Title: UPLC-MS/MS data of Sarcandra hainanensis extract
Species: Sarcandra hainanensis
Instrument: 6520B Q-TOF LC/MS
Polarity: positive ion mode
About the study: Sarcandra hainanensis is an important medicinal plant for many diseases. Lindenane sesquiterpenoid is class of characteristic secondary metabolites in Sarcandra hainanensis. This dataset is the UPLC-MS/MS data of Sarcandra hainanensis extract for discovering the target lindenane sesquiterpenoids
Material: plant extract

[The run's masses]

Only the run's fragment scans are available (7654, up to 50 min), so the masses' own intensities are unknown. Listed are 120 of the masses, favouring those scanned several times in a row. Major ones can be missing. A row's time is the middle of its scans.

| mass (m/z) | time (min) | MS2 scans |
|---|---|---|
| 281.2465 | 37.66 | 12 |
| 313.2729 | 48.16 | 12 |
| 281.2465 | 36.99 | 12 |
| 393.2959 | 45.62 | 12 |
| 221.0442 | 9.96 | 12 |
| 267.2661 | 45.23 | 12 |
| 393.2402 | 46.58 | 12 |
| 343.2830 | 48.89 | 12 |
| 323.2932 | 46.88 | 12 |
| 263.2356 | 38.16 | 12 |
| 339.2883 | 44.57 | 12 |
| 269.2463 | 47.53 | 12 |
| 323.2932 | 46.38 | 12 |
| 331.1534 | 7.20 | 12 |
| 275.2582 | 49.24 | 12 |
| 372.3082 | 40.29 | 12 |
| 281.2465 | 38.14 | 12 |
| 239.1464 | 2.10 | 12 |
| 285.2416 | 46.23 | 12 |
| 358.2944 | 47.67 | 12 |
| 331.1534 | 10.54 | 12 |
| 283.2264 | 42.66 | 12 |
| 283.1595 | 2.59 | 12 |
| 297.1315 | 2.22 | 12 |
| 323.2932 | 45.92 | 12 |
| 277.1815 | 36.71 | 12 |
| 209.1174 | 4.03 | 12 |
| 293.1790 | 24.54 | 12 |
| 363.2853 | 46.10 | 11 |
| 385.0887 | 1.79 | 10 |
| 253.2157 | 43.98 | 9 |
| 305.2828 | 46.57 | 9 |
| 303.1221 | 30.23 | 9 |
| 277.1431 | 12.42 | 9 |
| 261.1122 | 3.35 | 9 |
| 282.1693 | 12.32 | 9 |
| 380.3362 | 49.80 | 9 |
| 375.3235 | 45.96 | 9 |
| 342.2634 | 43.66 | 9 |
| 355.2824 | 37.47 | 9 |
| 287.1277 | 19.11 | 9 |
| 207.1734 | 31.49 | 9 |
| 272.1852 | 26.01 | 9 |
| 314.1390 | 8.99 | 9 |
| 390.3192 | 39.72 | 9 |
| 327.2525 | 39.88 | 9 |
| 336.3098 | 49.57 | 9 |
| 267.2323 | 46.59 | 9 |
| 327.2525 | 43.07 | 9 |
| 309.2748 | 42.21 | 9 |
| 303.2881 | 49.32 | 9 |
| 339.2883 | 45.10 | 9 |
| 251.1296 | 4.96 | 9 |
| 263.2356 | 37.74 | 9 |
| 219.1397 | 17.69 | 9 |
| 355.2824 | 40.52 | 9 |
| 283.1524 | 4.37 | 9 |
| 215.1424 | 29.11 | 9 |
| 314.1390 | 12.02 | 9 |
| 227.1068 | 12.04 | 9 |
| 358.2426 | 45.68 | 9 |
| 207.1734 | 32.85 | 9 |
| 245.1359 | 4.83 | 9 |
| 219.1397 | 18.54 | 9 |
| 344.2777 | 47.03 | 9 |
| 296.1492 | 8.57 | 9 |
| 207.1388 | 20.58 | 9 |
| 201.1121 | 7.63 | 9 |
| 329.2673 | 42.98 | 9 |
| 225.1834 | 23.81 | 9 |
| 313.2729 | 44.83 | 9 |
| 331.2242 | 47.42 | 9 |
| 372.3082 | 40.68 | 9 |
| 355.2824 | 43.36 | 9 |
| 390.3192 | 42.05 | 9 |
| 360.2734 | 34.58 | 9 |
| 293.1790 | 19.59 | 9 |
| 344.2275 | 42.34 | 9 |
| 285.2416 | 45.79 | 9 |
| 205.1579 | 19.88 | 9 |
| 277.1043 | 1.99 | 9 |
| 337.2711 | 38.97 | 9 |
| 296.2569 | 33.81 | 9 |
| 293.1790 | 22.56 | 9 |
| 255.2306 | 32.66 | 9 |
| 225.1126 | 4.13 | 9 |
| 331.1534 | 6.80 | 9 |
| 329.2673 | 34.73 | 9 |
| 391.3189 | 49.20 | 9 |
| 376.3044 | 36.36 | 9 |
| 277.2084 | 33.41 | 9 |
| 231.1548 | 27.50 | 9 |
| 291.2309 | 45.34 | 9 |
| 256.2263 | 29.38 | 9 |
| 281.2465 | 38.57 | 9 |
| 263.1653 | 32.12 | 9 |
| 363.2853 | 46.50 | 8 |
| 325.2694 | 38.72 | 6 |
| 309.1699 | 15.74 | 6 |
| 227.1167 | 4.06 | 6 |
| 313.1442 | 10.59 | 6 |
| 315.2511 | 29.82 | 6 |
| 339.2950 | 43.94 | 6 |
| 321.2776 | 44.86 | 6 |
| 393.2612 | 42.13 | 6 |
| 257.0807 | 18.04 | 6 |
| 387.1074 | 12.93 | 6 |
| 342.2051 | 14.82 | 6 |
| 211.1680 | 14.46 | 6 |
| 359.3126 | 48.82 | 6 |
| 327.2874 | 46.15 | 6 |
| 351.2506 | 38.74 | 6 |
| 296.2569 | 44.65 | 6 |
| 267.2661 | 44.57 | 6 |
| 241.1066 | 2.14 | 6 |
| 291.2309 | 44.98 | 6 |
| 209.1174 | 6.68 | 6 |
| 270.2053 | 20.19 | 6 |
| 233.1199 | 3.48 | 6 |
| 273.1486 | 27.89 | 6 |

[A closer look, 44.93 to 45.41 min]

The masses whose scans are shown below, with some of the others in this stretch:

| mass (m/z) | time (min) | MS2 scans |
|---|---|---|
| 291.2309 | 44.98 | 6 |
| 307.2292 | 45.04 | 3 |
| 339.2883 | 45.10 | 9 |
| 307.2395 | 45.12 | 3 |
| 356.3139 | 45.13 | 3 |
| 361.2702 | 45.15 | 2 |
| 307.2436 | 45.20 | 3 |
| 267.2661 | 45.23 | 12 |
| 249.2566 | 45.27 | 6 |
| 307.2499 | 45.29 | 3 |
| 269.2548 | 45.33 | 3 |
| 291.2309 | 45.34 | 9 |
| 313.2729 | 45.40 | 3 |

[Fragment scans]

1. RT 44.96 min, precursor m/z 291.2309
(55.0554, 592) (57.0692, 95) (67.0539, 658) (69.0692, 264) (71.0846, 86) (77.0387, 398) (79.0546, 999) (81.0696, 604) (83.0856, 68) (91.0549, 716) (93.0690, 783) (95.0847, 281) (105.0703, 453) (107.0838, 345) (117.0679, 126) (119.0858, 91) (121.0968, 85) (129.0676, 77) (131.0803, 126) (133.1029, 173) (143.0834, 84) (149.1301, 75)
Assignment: Composition C19H31O2+; not identified further. Confidence 1.00. Class: Fatty Acyls.
Fragment ions:
  m/z 55.0554 C4H7+
  m/z 57.0692 C4H9+
  m/z 67.0539 C5H7+
  m/z 69.0692 C5H9+
  m/z 71.0846 C5H11+
  m/z 77.0387 C6H5+
  m/z 79.0546 C6H7+
  m/z 81.0696 C6H9+
  m/z 83.0856 C6H11+
  m/z 91.0549 C7H7+
  m/z 93.0690 C7H9+
  m/z 95.0847 C7H11+
  m/z 105.0703 C8H9+
  m/z 107.0838 C8H11+
  m/z 117.0679 C9H9+
  m/z 119.0858 C9H11+
  m/z 143.0834 C11H11+

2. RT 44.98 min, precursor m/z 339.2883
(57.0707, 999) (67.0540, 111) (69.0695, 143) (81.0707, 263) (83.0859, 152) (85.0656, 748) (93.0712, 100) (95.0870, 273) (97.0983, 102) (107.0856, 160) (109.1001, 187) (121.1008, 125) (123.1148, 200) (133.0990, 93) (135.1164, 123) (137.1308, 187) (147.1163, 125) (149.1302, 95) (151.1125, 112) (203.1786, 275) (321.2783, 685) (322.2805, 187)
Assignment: Ion C21H39O3+, likely [M+H]+ of C21H38O3; structure open. Confidence 0.91.
Fragment ions:
  m/z 57.0707 C4H9+
  m/z 67.0540 C5H7+
  m/z 69.0695 C5H9+
  m/z 81.0707 C6H9+
  m/z 83.0859 C6H11+
  m/z 85.0656 C5H9O+
  m/z 107.0856 C8H11+
  m/z 109.1001 C8H13+
  m/z 123.1148 C9H15+
  m/z 135.1164 C10H15+
  m/z 137.1308 C10H17+
  m/z 147.1163 C11H15+
  m/z 149.1302 C11H17+
  m/z 151.1125 C10H15O+
  m/z 321.2783 C21H37O2+ (loss of H2O)

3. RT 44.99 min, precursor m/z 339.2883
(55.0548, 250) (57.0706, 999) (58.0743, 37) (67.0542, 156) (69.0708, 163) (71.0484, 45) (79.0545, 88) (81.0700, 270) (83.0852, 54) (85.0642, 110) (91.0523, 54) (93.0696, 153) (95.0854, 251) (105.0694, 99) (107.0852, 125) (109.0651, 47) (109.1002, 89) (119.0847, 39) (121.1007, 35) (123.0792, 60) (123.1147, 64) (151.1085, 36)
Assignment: Best ion formula, uncertain: C21H39O3+. Confidence 0.88.
Fragment ions:
  m/z 55.0548 C4H7+
  m/z 57.0706 C4H9+
  m/z 67.0542 C5H7+
  m/z 69.0708 C5H9+
  m/z 71.0484 C4H7O+
  m/z 79.0545 C6H7+
  m/z 81.0700 C6H9+
  m/z 83.0852 C6H11+
  m/z 85.0642 C5H9O+
  m/z 91.0523 C7H7+
  m/z 93.0696 C7H9+
  m/z 95.0854 C7H11+
  m/z 105.0694 C8H9+
  m/z 107.0852 C8H11+
  m/z 109.0651 C7H9O+
  m/z 109.1002 C8H13+
  m/z 123.0792 C8H11O+
  m/z 123.1147 C9H15+

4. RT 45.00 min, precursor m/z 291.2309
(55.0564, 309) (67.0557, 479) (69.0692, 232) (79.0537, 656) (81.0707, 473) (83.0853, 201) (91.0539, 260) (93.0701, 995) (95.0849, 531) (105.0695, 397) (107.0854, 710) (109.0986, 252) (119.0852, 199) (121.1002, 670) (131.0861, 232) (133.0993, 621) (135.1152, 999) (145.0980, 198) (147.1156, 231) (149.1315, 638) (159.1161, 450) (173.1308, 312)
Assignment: Composition C19H31O2+; not identified further. Confidence 1.00. Class: Fatty Acyls.
Fragment ions:
  m/z 69.0692 C5H9+
  m/z 79.0537 C6H7+
  m/z 81.0707 C6H9+
  m/z 83.0853 C6H11+
  m/z 91.0539 C7H7+
  m/z 93.0701 C7H9+
  m/z 95.0849 C7H11+
  m/z 105.0695 C8H9+
  m/z 107.0854 C8H11+
  m/z 119.0852 C9H11+
  m/z 135.1152 C10H15+
  m/z 147.1156 C11H15+
  m/z 149.1315 C11H17+
  m/z 159.1161 C12H15+
  m/z 173.1308 C13H17+

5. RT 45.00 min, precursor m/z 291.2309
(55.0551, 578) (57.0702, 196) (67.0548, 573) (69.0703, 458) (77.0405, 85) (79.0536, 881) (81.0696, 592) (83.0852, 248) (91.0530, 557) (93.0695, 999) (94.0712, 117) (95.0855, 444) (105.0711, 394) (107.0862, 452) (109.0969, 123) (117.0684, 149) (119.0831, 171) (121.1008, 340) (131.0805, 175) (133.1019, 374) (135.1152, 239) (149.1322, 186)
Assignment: Composition C19H31O2+; not identified further. Confidence 1.00. Class: Fatty Acyls.
Fragment ions:
  m/z 55.0551 C4H7+
  m/z 57.0702 C4H9+
  m/z 67.0548 C5H7+
  m/z 69.0703 C5H9+
  m/z 79.0536 C6H7+
  m/z 81.0696 C6H9+
  m/z 83.0852 C6H11+
  m/z 91.0530 C7H7+
  m/z 93.0695 C7H9+
  m/z 95.0855 C7H11+
  m/z 107.0862 C8H11+
  m/z 117.0684 C9H9+
  m/z 135.1152 C10H15+
  m/z 149.1322 C11H17+

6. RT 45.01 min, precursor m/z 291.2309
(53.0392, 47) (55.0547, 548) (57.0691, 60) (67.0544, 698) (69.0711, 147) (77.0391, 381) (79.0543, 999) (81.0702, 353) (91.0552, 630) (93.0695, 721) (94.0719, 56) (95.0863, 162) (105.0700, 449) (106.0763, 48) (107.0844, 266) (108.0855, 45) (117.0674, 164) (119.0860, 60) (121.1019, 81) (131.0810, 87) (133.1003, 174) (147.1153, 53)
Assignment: Composition C19H31O2+; not identified further. Confidence 1.00. Class: Fatty Acyls.
Fragment ions:
  m/z 53.0392 C4H5+
  m/z 55.0547 C4H7+
  m/z 57.0691 C4H9+
  m/z 67.0544 C5H7+
  m/z 77.0391 C6H5+
  m/z 79.0543 C6H7+
  m/z 81.0702 C6H9+
  m/z 91.0552 C7H7+
  m/z 93.0695 C7H9+
  m/z 95.0863 C7H11+
  m/z 105.0700 C8H9+
  m/z 107.0844 C8H11+
  m/z 119.0860 C9H11+
  m/z 147.1153 C11H15+

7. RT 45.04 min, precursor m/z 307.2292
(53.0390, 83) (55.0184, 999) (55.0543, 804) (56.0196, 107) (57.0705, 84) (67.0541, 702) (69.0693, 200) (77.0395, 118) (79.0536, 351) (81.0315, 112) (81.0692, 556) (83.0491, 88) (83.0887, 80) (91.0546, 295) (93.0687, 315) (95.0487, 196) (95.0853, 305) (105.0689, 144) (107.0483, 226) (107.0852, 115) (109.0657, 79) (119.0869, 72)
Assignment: Ranked ion formulas (unconfirmed): C16H35O3S+ 0.64. The first would be C16H34O3S as [M+H]+. Under C16H35O3S+: peaks explained: 119.0869 C6H15S+, 109.0657 C7H9O+, 107.0852 C8H11+, 105.0689 C8H9+, 95.0853 C7H11+, 95.0487 C6H7O+, 93.0687 C7H9+, 91.0546 C7H7+, 83.0491 C5H7O+, 81.0692 C6H9+, 79.0536 C6H7+, 77.0395 C6H5+, 69.0693 C5H9+, 67.0541 C5H7+, 57.0705 C4H9+, 55.0543 C4H7+, 55.0184 C3H3O+, 53.0390 C4H5+. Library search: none.

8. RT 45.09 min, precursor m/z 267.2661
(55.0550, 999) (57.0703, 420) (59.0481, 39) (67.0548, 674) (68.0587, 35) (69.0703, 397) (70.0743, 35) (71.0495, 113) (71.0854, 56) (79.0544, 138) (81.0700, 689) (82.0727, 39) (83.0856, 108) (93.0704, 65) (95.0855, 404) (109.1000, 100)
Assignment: Ion C18H35O+, likely [M+H]+ of C18H34O; structure open. Confidence 0.95.
Fragment ions:
  m/z 55.0550 C4H7+
  m/z 57.0703 C4H9+
  m/z 67.0548 C5H7+
  m/z 69.0703 C5H9+
  m/z 71.0495 C4H7O+
  m/z 71.0854 C5H11+
  m/z 79.0544 C6H7+
  m/z 81.0700 C6H9+
  m/z 83.0856 C6H11+
  m/z 93.0704 C7H9+
  m/z 95.0855 C7H11+
  m/z 109.1000 C8H13+

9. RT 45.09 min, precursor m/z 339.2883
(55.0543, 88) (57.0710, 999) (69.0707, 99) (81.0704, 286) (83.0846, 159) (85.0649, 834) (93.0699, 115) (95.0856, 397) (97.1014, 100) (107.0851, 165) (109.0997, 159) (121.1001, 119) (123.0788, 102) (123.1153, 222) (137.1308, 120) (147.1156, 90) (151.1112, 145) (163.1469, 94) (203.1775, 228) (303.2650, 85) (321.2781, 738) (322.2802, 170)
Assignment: Ion C21H39O3+, likely [M+H]+ of C21H38O3; structure open. Confidence 0.91.
Fragment ions:
  m/z 55.0543 C4H7+
  m/z 57.0710 C4H9+
  m/z 69.0707 C5H9+
  m/z 81.0704 C6H9+
  m/z 83.0846 C6H11+
  m/z 85.0649 C5H9O+
  m/z 93.0699 C7H9+
  m/z 95.0856 C7H11+
  m/z 97.1014 C7H13+
  m/z 107.0851 C8H11+
  m/z 109.0997 C8H13+
  m/z 123.0788 C8H11O+
  m/z 123.1153 C9H15+
  m/z 137.1308 C10H17+
  m/z 147.1156 C11H15+
  m/z 151.1112 C10H15O+
  m/z 163.1469 C12H19+
  m/z 303.2650 C21H35O+ (loss of 2 H2O)
  m/z 321.2781 C21H37O2+ (loss of H2O)

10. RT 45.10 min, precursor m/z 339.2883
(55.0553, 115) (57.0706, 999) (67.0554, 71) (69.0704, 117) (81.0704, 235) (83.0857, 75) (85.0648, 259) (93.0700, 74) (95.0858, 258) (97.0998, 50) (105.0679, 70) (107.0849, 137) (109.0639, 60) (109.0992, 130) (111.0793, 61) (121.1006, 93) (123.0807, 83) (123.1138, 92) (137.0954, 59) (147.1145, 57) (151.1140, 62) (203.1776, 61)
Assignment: Best ion formula, uncertain: C21H39O3+. Confidence 0.88.
Fragment ions:
  m/z 55.0553 C4H7+
  m/z 57.0706 C4H9+
  m/z 67.0554 C5H7+
  m/z 69.0704 C5H9+
  m/z 81.0704 C6H9+
  m/z 83.0857 C6H11+
  m/z 85.0648 C5H9O+
  m/z 93.0700 C7H9+
  m/z 95.0858 C7H11+
  m/z 97.0998 C7H13+
  m/z 105.0679 C8H9+
  m/z 107.0849 C8H11+
  m/z 109.0639 C7H9O+
  m/z 109.0992 C8H13+
  m/z 111.0793 C7H11O+
  m/z 123.0807 C8H11O+
  m/z 137.0954 C9H13O+
  m/z 147.1145 C11H15+

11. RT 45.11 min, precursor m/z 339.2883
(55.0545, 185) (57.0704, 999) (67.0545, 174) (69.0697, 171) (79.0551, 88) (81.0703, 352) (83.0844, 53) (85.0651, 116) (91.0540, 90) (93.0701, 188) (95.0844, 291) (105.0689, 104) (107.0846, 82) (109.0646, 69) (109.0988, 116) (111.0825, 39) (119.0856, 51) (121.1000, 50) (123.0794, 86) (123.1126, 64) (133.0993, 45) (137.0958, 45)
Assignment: Best ion formula, uncertain: C21H39O3+. Confidence 0.88.
Fragment ions:
  m/z 55.0545 C4H7+
  m/z 57.0704 C4H9+
  m/z 67.0545 C5H7+
  m/z 69.0697 C5H9+
  m/z 79.0551 C6H7+
  m/z 81.0703 C6H9+
  m/z 83.0844 C6H11+
  m/z 85.0651 C5H9O+
  m/z 91.0540 C7H7+
  m/z 93.0701 C7H9+
  m/z 95.0844 C7H11+
  m/z 105.0689 C8H9+
  m/z 107.0846 C8H11+
  m/z 109.0646 C7H9O+
  m/z 119.0856 C9H11+
  m/z 123.0794 C8H11O+
  m/z 137.0958 C9H13O+

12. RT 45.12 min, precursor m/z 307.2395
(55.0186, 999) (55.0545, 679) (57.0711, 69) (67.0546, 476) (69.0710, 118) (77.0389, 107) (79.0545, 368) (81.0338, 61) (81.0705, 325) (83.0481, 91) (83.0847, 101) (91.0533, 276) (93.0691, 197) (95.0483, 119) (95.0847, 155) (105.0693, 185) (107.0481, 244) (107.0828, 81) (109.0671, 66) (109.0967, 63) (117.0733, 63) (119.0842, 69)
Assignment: Small ions: 83.0847 C6H11+, 81.0705 C6H9+, 79.0545 C6H7+, 77.0389 C6H5+, 69.0710 C5H9+, 67.0546 C5H7+, 57.0711 C4H9+, 55.0545 C4H7+, 55.0186 C3H3O+. Formula: undetermined. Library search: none.

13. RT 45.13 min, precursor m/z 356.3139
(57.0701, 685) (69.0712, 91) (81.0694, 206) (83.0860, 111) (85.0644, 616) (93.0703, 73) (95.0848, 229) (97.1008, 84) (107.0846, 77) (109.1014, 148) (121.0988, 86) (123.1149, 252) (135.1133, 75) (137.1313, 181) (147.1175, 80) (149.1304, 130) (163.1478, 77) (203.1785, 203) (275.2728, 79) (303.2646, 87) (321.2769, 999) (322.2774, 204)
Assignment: Comes out with scan 2, and together they fit one molecule, C21H38O3, as [M+H]+ there and [M+NH4]+ here. The ion is then C21H42NO3+.
Fragment ions:
  m/z 57.0701 C4H9+
  m/z 81.0694 C6H9+
  m/z 83.0860 C6H11+
  m/z 85.0644 C5H9O+
  m/z 93.0703 C7H9+
  m/z 95.0848 C7H11+
  m/z 97.1008 C7H13+
  m/z 107.0846 C8H11+
  m/z 109.1014 C8H13+
  m/z 123.1149 C9H15+
  m/z 137.1313 C10H17+
  m/z 147.1175 C11H15+
  m/z 149.1304 C11H17+
  m/z 163.1478 C12H19+
  m/z 275.2728 C20H35+
  m/z 303.2646 C21H35O+ (loss of 2 H2O + NH3)
  m/z 321.2769 C21H37O2+ (loss of H2O + NH3)

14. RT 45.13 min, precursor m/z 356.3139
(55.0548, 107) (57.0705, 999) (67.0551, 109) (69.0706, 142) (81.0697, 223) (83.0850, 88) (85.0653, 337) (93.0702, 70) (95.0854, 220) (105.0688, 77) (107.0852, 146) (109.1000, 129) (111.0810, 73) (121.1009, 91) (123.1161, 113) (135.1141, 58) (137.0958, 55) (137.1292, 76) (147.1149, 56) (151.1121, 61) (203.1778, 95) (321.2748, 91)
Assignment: Comes out with scan 2, and together they fit one molecule, C21H38O3, as [M+H]+ there and [M+NH4]+ here. So this ion is probably C21H42NO3+.
Fragment ions:
  m/z 55.0548 C4H7+
  m/z 57.0705 C4H9+
  m/z 67.0551 C5H7+
  m/z 69.0706 C5H9+
  m/z 81.0697 C6H9+
  m/z 83.0850 C6H11+
  m/z 85.0653 C5H9O+
  m/z 93.0702 C7H9+
  m/z 95.0854 C7H11+
  m/z 105.0688 C8H9+
  m/z 107.0852 C8H11+
  m/z 109.1000 C8H13+
  m/z 111.0810 C7H11O+
  m/z 123.1161 C9H15+
  m/z 137.0958 C9H13O+
  m/z 147.1149 C11H15+
  m/z 151.1121 C10H15O+
  m/z 321.2748 C21H37O2+ (loss of H2O + NH3)

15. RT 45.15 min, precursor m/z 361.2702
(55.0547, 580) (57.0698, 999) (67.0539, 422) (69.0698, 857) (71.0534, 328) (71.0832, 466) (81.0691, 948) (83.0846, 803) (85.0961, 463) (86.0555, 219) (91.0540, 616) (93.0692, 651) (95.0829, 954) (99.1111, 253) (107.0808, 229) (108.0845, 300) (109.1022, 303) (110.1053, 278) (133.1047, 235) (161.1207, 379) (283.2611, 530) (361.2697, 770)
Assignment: Comes out with scan 2, and together they fit one molecule, C21H38O3, as [M+H]+ there and [M+Na]+ here. That would make the ion C21H38NaO3+.
Fragment ions:
  m/z 55.0547 C4H7+
  m/z 57.0698 C4H9+
  m/z 67.0539 C5H7+
  m/z 69.0698 C5H9+
  m/z 81.0691 C6H9+
  m/z 83.0846 C6H11+
  m/z 91.0540 C7H7+
  m/z 93.0692 C7H9+
  m/z 283.2611 C18H35O2+ (loss of C3H3NaO)
  m/z 361.2697 precursor

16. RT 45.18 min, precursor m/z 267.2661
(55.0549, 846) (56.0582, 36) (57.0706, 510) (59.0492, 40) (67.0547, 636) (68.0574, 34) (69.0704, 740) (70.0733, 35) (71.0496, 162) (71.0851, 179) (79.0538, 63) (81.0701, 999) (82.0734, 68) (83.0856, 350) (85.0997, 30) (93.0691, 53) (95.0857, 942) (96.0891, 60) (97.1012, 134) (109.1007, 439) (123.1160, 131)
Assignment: Tentatively the lipid FOH 18:2 (C18H34O, [M+H]+). Confidence 0.52.
Fragment ions:
  m/z 55.0549 C4H7+
  m/z 57.0706 C4H9+
  m/z 67.0547 C5H7+
  m/z 69.0704 C5H9+
  m/z 71.0496 C4H7O+
  m/z 71.0851 C5H11+
  m/z 79.0538 C6H7+
  m/z 81.0701 C6H9+
  m/z 83.0856 C6H11+
  m/z 93.0691 C7H9+
  m/z 95.0857 C7H11+
  m/z 97.1012 C7H13+
  m/z 109.1007 C8H13+
  m/z 123.1160 C9H15+

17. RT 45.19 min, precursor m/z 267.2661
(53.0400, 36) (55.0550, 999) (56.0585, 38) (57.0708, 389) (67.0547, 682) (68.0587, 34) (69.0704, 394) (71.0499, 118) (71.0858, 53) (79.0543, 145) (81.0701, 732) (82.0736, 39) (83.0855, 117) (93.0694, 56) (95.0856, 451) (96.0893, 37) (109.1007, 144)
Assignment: Composition C18H35O+; not identified further. Confidence 1.00. Class: Fatty Acyls.
Fragment ions:
  m/z 55.0550 C4H7+
  m/z 57.0708 C4H9+
  m/z 67.0547 C5H7+
  m/z 69.0704 C5H9+
  m/z 71.0499 C4H7O+
  m/z 71.0858 C5H11+
  m/z 79.0543 C6H7+
  m/z 81.0701 C6H9+
  m/z 83.0855 C6H11+
  m/z 93.0694 C7H9+
  m/z 95.0856 C7H11+
  m/z 109.1007 C8H13+

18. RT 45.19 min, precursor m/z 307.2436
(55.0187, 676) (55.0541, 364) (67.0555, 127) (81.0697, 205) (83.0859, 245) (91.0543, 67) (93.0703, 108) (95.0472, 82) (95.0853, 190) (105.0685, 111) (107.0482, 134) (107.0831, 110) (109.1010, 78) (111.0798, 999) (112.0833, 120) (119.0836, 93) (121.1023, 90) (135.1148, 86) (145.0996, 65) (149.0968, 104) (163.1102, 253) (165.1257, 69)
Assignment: Small ions: 109.1010 C8H13+, 95.0853 C7H11+, 93.0703 C7H9+, 91.0543 C7H7+, 83.0859 C6H11+, 81.0697 C6H9+, 55.0541 C4H7+, 55.0187 C3H3O+. Ranked ion formulas (unconfirmed): C16H35O5+ 0.15. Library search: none.

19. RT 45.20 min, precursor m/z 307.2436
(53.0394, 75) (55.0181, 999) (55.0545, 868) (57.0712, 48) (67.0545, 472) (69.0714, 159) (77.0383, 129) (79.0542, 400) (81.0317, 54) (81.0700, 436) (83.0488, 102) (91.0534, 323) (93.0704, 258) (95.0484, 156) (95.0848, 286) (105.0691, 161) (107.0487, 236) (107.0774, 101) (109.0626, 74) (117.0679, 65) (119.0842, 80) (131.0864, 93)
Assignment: Small ions: 93.0704 C7H9+, 81.0700 C6H9+, 79.0542 C6H7+, 77.0383 C6H5+, 67.0545 C5H7+, 55.0545 C4H7+, 55.0181 C3H3O+, 53.0394 C4H5+. Ranked ion formulas (unconfirmed): C16H35O5+ 0.21. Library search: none.

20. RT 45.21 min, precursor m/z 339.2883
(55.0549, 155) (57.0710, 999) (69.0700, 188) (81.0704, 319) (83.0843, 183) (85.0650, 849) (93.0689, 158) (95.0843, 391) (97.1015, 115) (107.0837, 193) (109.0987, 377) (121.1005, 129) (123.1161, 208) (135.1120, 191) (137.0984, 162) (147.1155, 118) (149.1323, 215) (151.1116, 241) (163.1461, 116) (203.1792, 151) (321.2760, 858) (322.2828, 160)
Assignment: Composition C21H39O3+; not identified further. Confidence 1.00.
Fragment ions:
  m/z 55.0549 C4H7+
  m/z 57.0710 C4H9+
  m/z 69.0700 C5H9+
  m/z 81.0704 C6H9+
  m/z 83.0843 C6H11+
  m/z 85.0650 C5H9O+
  m/z 93.0689 C7H9+
  m/z 95.0843 C7H11+
  m/z 97.1015 C7H13+
  m/z 107.0837 C8H11+
  m/z 123.1161 C9H15+
  m/z 147.1155 C11H15+
  m/z 149.1323 C11H17+
  m/z 151.1116 C10H15O+
  m/z 163.1461 C12H19+
  m/z 321.2760 C21H37O2+ (loss of H2O)

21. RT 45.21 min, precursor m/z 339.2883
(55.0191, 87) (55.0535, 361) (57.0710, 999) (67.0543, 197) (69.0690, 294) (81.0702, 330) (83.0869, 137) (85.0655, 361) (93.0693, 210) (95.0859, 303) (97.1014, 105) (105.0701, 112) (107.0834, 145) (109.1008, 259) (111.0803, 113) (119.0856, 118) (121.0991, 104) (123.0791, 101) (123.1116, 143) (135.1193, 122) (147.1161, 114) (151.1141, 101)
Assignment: Best ion formula, uncertain: C21H39O3+. Confidence 0.88.
Fragment ions:
  m/z 55.0535 C4H7+
  m/z 57.0710 C4H9+
  m/z 67.0543 C5H7+
  m/z 69.0690 C5H9+
  m/z 81.0702 C6H9+
  m/z 85.0655 C5H9O+
  m/z 93.0693 C7H9+
  m/z 95.0859 C7H11+
  m/z 97.1014 C7H13+
  m/z 105.0701 C8H9+
  m/z 107.0834 C8H11+
  m/z 109.1008 C8H13+
  m/z 111.0803 C7H11O+
  m/z 119.0856 C9H11+
  m/z 123.0791 C8H11O+
  m/z 147.1161 C11H15+

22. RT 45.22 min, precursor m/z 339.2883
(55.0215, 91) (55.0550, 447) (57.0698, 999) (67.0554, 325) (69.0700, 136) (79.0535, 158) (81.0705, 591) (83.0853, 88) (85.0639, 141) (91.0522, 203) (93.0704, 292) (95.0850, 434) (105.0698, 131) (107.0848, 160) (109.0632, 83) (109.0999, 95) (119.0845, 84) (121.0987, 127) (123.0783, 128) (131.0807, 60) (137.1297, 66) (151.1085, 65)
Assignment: Best ion formula, uncertain: C21H39O3+. Confidence 0.88.
Fragment ions:
  m/z 55.0550 C4H7+
  m/z 57.0698 C4H9+
  m/z 67.0554 C5H7+
  m/z 69.0700 C5H9+
  m/z 79.0535 C6H7+
  m/z 81.0705 C6H9+
  m/z 83.0853 C6H11+
  m/z 85.0639 C5H9O+
  m/z 93.0704 C7H9+
  m/z 95.0850 C7H11+
  m/z 105.0698 C8H9+
  m/z 107.0848 C8H11+
  m/z 109.0632 C7H9O+
  m/z 109.0999 C8H13+
  m/z 119.0845 C9H11+
  m/z 123.0783 C8H11O+

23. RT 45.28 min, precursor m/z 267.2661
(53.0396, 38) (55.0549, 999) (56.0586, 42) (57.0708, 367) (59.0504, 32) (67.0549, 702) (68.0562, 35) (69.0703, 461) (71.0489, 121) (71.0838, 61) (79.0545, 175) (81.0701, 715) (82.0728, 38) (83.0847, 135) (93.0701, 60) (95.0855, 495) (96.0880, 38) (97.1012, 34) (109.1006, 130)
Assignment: Composition C18H35O+; not identified further. Confidence 1.00. Class: Fatty Acyls.
Fragment ions:
  m/z 55.0549 C4H7+
  m/z 57.0708 C4H9+
  m/z 67.0549 C5H7+
  m/z 69.0703 C5H9+
  m/z 71.0489 C4H7O+
  m/z 71.0838 C5H11+
  m/z 79.0545 C6H7+
  m/z 81.0701 C6H9+
  m/z 83.0847 C6H11+
  m/z 93.0701 C7H9+
  m/z 95.0855 C7H11+
  m/z 109.1006 C8H13+

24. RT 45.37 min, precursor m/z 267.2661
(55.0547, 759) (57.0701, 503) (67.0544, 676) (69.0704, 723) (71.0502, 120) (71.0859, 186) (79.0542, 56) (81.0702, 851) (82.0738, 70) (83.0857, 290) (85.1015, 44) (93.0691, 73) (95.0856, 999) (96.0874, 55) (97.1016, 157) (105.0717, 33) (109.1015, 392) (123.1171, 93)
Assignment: Composition C18H35O+; not identified further. Confidence 1.00. Class: Fatty Acyls.
Fragment ions:
  m/z 55.0547 C4H7+
  m/z 57.0701 C4H9+
  m/z 67.0544 C5H7+
  m/z 69.0704 C5H9+
  m/z 71.0502 C4H7O+
  m/z 71.0859 C5H11+
  m/z 79.0542 C6H7+
  m/z 81.0702 C6H9+
  m/z 83.0857 C6H11+
  m/z 85.1015 C6H13+
  m/z 93.0691 C7H9+
  m/z 95.0856 C7H11+
  m/z 97.1016 C7H13+
  m/z 109.1015 C8H13+
  m/z 123.1171 C9H15+

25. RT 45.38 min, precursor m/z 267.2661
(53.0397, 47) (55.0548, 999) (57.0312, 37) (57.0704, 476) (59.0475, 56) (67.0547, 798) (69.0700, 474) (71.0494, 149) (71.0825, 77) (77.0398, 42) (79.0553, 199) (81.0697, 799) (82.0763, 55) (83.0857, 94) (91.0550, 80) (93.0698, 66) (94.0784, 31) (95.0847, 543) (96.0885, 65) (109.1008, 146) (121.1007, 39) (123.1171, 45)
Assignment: Composition C18H35O+; not identified further. Confidence 1.00. Class: Fatty Acyls.
Fragment ions:
  m/z 53.0397 C4H5+
  m/z 55.0548 C4H7+
  m/z 57.0704 C4H9+
  m/z 59.0475 C3H7O+
  m/z 67.0547 C5H7+
  m/z 69.0700 C5H9+
  m/z 71.0494 C4H7O+
  m/z 79.0553 C6H7+
  m/z 81.0697 C6H9+
  m/z 83.0857 C6H11+
  m/z 93.0698 C7H9+
  m/z 95.0847 C7H11+
  m/z 109.1008 C8H13+
  m/z 123.1171 C9H15+

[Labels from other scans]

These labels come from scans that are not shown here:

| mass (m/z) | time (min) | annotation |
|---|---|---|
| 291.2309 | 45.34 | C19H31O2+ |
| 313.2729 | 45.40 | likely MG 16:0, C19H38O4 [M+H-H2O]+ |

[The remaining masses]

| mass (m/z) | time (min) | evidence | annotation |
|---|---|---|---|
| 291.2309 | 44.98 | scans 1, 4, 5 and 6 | C19H31O2+ |
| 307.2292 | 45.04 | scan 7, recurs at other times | not assigned (perhaps background, or a peak's tail) |
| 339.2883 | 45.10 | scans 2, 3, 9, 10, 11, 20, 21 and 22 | probably C21H38O3 [M+H]+ |
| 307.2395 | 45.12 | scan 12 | not assigned |
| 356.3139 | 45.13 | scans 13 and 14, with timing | probably [M+NH4]+ of the molecule that gives 339.2883 (C21H38O3) |
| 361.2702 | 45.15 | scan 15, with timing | probably [M+Na]+ of the molecule that gives 339.2883 (C21H38O3) |
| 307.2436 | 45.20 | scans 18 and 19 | not assigned |
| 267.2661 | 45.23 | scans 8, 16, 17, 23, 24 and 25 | tentatively FOH 18:2, C18H34O [M+H]+ |
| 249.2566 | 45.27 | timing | probably [M+H-H2O]+ of the molecule that gives 267.2661 (tentatively FOH 18:2) |
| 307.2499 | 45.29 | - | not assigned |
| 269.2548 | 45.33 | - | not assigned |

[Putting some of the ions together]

- At 45.10 min, 3 masses probably come from one molecule, C21H38O3: 339.2883 [M+H]+, 361.2702 [M+Na]+ and 356.3139 [M+NH4]+.
- At 45.23 min, 2 masses probably come from one molecule, tentatively FOH 18:2 (C18H34O): 267.2661 [M+H]+ and 249.2566 [M+H-H2O]+.